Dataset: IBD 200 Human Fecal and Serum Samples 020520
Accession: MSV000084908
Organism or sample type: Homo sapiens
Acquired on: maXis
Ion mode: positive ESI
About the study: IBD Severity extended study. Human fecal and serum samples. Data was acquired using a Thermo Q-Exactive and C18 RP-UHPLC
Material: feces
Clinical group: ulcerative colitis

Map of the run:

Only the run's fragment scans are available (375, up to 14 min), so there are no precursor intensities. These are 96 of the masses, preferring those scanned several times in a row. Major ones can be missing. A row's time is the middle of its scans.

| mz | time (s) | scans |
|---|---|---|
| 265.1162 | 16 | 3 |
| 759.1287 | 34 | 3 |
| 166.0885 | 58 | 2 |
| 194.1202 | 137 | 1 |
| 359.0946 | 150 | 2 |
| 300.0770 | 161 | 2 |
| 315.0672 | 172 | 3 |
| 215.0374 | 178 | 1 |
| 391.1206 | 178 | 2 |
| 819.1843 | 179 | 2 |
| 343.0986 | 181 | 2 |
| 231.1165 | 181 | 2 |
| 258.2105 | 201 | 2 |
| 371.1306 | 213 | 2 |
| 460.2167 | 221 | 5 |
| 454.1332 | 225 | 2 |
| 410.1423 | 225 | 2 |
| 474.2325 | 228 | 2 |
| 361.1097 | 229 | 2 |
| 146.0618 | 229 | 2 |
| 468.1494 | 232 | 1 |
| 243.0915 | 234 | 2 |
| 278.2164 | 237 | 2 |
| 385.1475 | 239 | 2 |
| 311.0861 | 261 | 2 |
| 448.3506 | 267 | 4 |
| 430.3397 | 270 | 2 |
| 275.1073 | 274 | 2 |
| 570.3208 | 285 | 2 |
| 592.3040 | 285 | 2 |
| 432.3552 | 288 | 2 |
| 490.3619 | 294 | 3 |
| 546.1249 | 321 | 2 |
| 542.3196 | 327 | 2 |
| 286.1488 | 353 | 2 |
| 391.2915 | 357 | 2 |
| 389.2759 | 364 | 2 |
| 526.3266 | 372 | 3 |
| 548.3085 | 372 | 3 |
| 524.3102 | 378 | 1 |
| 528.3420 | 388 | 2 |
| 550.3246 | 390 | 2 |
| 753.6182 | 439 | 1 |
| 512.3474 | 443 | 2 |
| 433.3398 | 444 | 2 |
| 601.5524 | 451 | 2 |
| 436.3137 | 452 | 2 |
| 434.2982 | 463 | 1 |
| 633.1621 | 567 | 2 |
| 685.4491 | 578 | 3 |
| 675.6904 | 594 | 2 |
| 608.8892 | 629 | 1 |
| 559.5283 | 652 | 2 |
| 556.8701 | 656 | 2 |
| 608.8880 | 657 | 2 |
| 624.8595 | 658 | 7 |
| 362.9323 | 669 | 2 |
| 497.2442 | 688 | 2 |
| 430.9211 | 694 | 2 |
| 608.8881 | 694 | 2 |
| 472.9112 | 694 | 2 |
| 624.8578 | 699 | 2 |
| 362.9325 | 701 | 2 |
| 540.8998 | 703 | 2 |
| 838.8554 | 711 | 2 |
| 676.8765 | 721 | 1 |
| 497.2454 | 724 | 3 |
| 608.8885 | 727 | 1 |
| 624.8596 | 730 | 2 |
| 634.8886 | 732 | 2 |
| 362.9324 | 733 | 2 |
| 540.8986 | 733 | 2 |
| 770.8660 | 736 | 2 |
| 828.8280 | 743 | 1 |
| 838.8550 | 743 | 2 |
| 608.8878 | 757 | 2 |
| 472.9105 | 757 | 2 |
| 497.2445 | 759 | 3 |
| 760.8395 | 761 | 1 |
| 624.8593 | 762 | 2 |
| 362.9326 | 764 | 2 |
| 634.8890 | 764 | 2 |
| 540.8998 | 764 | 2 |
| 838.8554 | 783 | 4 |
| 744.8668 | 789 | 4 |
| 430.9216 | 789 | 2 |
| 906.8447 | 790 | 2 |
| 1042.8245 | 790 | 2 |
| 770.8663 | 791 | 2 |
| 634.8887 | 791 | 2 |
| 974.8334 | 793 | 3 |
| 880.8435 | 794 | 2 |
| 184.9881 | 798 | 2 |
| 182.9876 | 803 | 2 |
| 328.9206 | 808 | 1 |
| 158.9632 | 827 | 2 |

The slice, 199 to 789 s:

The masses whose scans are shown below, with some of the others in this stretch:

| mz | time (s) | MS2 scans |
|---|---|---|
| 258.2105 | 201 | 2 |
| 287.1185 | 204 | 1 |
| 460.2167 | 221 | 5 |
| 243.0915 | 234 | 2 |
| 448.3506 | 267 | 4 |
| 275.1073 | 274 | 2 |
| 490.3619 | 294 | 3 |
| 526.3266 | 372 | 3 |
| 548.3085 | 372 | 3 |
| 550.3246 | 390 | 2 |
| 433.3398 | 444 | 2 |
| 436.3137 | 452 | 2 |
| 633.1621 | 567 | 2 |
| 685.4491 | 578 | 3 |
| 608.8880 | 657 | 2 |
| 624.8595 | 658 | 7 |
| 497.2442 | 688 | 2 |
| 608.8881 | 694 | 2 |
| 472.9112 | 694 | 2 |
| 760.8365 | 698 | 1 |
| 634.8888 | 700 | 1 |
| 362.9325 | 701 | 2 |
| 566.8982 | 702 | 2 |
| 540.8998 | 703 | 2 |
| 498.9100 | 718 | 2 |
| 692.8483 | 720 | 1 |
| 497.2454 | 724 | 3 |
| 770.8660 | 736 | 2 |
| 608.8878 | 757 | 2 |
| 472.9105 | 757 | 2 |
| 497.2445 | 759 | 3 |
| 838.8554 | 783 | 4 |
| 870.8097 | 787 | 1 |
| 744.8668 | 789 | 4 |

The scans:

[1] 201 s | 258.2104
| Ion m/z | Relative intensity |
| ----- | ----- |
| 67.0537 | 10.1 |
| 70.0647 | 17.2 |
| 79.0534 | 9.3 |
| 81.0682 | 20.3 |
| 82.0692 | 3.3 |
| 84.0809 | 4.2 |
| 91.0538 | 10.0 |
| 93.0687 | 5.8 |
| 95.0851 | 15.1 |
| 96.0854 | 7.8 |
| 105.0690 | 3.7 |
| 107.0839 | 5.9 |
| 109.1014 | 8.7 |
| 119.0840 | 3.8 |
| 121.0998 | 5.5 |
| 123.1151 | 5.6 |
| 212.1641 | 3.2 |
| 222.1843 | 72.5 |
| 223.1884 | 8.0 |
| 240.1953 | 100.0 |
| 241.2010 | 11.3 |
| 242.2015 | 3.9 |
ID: Ion C14H28NO3+, likely [M+H]+ of C14H27NO3; structure open.
Assigned peaks:
240.1953 = C14H26NO2+ loss of H2O
222.1843 = C14H24NO+ loss of 2 H2O
123.1151 = C9H15+ loss of C5H13NO3
121.0998 = C9H13+
109.1014 = C8H13+ loss of C6H15NO3
107.0839 = C8H11+
95.0851 = C7H11+ loss of C7H17NO3
93.0687 = C7H9+
91.0538 = C7H7+
84.0809 = C5H10N+ loss of C9H18O3
81.0682 = C6H9+ loss of C8H19NO3
79.0534 = C6H7+
70.0647 = C4H8N+ loss of C10H20O3
67.0537 = C5H7+ loss of C9H21NO3
Possible structures for C14H27NO3 [M+H]+ (probability):
20% CC1NC(CCCCCCCC(=O)O)CCC1O
80% other

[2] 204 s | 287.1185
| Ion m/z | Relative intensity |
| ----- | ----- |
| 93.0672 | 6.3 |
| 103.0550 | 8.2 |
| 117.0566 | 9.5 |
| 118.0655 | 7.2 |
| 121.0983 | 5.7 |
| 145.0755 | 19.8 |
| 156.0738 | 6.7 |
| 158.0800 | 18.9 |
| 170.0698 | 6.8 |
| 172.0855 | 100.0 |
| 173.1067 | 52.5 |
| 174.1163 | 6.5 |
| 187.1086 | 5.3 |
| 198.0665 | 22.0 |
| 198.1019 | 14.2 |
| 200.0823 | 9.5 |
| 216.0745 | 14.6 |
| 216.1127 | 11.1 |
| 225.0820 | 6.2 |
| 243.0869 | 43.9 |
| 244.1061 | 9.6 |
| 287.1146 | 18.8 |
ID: Ion C14H15N4O3+, likely [M+H]+ of C14H14N4O3; structure open.
Assigned peaks:
287.1146 = precursor
244.1061 = C13H14N3O2+ loss of HNCO
243.0869 = C12H11N4O2+ loss of C2H4O
216.1127 = C12H14N3O+ loss of C2HNO2
216.0745 = C11H10N3O2+ loss of C3H5NO
200.0823 = C11H10N3O+ loss of C3H5NO2
198.1019 = C12H12N3+ loss of C2H3NO3
198.0665 = C11H8N3O+ loss of C3H7NO2
173.1067 = C11H13N2+ loss of C3H2N2O3
172.0855 = C10H10N3+ loss of C4H5NO3
170.0698 = C10H8N3+ loss of C4H7NO3
145.0755 = C9H9N2+ loss of C5H6N2O3
118.0655 = C8H8N+ loss of C6H7N3O3
103.0550 = C8H7+ loss of C6H8N4O3
93.0672 = C2H9N2O2+ loss of C12H6N2O
Possible structures for C14H14N4O3 [M+H]+ (probability):
34% 10-(2-hydroxyethyl)-7,8-dimethylbenzo[g]pteridine-2,4-dione, Cc1cc2nc3c(=O)[nH]c(=O)nc-3n(CCO)c2cc1C
66% other

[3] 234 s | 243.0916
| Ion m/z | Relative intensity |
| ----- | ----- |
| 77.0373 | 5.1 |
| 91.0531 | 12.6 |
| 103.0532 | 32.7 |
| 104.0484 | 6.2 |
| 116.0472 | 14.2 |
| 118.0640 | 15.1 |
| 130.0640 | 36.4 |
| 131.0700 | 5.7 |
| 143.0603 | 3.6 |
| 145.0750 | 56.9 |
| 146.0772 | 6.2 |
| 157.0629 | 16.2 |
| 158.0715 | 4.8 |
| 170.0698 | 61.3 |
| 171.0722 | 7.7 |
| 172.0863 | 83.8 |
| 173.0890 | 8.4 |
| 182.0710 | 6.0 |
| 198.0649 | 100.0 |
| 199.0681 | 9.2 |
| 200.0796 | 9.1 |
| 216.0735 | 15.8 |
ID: Likely lumichrome, Cc1cc2nc3[nH]c(=O)[nH]c(=O)c3nc2cc1C (C12H10N4O2, [M+H]+). Likely class: Pteridines and derivatives.
Assigned peaks:
200.0796 = C11H10N3O+ loss of HNCO
198.0649 = C11H8N3O+ loss of CH3NO
182.0710 = C11H8N3+ loss of CH3NO2
172.0863 = C10H10N3+ loss of C2HNO2
170.0698 = C10H8N3+ loss of C2H3NO2
158.0715 = C9H8N3+ loss of C3H3NO2
145.0750 = C9H9N2+ loss of C3H2N2O2
130.0640 = C9H8N+ loss of C3H3N3O2
118.0640 = C8H8N+ loss of C4H3N3O2
116.0472 = C3H6N3O2+ loss of C9H5N
104.0484 = C7H6N+ loss of C5H5N3O2
103.0532 = C8H7+ loss of C4H4N4O2
91.0531 = C7H7+ loss of C5H4N4O2
77.0373 = C6H5+ phenyl
Possible structures for C12H10N4O2 [M+H]+ (probability):
86% lumichrome, Cc1cc2nc3[nH]c(=O)[nH]c(=O)c3nc2cc1C
14% other

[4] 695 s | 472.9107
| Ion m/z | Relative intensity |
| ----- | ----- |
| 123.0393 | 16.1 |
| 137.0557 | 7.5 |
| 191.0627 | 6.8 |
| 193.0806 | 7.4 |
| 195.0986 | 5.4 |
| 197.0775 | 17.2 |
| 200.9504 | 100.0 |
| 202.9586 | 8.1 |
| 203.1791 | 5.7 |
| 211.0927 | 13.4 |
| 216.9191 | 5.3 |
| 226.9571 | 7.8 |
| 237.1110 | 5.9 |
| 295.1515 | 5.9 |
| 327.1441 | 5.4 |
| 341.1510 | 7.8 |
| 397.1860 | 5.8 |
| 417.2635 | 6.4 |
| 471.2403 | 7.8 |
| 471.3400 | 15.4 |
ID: Likely inorganic or metal-containing ion. This scan alone may not settle the call.

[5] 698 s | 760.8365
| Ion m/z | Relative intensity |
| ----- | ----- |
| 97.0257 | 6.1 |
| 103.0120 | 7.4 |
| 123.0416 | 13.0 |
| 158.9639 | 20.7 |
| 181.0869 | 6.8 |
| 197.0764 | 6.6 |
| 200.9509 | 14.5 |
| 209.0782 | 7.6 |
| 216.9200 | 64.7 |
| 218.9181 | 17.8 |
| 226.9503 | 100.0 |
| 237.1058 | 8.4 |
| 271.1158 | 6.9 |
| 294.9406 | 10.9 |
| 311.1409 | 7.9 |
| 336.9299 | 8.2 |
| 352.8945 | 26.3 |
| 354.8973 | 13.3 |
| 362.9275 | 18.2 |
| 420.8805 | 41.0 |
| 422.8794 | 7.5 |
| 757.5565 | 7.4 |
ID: Reads as salt cluster ion (C10H10O20ClNa12+).

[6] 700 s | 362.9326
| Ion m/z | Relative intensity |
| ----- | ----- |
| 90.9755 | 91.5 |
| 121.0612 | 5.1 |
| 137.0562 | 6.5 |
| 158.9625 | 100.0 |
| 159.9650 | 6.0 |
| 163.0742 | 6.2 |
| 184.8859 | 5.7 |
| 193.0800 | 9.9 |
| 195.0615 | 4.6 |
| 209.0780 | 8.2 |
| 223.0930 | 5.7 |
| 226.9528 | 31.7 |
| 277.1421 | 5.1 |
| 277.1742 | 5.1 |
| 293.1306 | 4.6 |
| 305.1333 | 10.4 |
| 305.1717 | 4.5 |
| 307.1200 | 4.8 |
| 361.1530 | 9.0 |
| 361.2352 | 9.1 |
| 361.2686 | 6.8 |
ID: Likely inorganic or metal-containing ion.

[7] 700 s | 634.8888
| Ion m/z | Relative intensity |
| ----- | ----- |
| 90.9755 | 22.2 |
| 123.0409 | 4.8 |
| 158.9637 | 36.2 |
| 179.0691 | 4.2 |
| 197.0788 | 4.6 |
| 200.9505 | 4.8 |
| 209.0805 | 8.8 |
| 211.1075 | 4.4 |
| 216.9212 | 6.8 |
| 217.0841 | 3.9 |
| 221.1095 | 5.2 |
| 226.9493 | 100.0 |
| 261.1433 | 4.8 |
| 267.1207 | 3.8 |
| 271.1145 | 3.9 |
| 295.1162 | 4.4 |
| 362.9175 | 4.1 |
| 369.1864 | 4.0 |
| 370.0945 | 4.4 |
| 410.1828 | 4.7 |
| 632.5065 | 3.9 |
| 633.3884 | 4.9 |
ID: Likely inorganic or metal-containing ion.

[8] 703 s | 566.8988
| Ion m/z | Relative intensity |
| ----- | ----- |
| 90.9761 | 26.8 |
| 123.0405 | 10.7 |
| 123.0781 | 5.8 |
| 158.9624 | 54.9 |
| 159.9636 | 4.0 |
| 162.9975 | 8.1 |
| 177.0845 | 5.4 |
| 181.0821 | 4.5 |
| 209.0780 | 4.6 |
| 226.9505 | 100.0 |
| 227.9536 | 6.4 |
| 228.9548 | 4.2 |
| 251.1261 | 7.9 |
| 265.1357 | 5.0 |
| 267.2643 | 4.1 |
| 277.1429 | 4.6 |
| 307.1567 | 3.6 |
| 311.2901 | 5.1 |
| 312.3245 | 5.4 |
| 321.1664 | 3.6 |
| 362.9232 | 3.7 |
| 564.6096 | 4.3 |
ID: Likely inorganic or metal-containing ion.

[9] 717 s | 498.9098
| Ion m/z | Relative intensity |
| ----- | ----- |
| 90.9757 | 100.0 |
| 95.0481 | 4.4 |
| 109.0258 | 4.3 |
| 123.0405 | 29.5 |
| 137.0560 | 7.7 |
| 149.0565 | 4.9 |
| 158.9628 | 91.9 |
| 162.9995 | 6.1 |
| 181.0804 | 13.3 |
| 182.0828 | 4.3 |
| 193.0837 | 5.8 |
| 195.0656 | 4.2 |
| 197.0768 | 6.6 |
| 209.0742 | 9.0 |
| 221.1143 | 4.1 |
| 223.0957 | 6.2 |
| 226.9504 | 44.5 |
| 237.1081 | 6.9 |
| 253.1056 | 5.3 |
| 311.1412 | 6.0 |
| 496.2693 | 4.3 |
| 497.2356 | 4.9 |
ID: Likely inorganic or metal-containing ion. This scan alone may not settle the call.

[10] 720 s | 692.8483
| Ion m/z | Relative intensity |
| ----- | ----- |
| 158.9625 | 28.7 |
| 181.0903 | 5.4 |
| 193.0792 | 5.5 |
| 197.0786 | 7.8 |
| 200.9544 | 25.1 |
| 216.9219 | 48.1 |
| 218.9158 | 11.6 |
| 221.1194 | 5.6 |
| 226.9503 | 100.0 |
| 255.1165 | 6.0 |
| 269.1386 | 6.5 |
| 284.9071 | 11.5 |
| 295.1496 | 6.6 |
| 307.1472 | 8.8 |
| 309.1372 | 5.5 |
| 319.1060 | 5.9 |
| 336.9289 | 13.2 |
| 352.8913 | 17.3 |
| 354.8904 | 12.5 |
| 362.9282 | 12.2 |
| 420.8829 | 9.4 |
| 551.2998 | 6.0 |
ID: Likely inorganic or metal-containing ion.

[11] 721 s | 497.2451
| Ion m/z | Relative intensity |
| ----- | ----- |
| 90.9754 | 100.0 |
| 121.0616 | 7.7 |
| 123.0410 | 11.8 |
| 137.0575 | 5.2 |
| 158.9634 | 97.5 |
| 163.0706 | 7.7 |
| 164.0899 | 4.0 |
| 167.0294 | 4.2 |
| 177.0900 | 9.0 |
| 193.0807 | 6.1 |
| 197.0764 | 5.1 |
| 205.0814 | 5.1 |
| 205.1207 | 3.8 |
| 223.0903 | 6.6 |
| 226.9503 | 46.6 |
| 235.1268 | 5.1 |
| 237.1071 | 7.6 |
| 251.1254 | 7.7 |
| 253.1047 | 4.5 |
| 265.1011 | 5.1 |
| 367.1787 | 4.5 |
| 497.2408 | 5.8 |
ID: Reads as magnesium adduct ion (MgC18H39N3O11+).

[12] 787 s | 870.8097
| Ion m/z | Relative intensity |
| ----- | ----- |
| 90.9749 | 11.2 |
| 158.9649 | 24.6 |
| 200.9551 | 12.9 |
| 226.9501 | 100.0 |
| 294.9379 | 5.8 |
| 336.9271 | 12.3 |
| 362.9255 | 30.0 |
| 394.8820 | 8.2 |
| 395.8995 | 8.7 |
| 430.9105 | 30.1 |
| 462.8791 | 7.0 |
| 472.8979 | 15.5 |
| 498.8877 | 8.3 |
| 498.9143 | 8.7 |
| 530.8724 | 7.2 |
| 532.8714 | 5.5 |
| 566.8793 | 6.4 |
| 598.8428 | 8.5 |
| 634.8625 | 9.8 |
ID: Reads as salt cluster ion (C11H15O25SNa11K+).

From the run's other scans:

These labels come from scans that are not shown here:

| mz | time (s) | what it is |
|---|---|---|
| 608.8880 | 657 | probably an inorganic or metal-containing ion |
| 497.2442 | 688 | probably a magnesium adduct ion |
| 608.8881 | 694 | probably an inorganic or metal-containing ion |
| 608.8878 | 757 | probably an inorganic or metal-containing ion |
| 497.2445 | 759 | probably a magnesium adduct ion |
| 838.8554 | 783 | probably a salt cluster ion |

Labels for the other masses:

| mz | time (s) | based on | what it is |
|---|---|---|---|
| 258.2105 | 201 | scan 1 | probably C14H27NO3 [M+H]+ |
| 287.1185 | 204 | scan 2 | probably C14H14N4O3 [M+H]+ |
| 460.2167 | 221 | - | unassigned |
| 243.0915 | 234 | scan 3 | likely lumichrome, C12H10N4O2 [M+H]+ |
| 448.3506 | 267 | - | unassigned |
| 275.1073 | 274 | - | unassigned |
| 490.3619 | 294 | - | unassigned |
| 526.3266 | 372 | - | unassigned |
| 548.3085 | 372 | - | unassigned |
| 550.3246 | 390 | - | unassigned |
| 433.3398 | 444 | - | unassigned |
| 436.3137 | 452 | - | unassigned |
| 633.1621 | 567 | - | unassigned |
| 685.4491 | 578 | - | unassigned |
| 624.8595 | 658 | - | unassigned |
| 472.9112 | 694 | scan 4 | probably an inorganic or metal-containing ion |
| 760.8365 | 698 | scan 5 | probably a salt cluster ion |
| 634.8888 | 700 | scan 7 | probably an inorganic or metal-containing ion |
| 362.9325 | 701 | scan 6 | probably an inorganic or metal-containing ion |
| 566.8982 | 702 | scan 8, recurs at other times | probably an inorganic or metal-containing ion (perhaps background, or a peak's tail) |
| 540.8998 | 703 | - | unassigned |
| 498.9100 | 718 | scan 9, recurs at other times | probably an inorganic or metal-containing ion (perhaps background, or a peak's tail) |
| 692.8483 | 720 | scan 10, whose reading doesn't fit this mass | unassigned |
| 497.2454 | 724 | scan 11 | probably a magnesium adduct ion |
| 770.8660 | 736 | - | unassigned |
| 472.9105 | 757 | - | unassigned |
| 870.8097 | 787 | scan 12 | probably a salt cluster ion |
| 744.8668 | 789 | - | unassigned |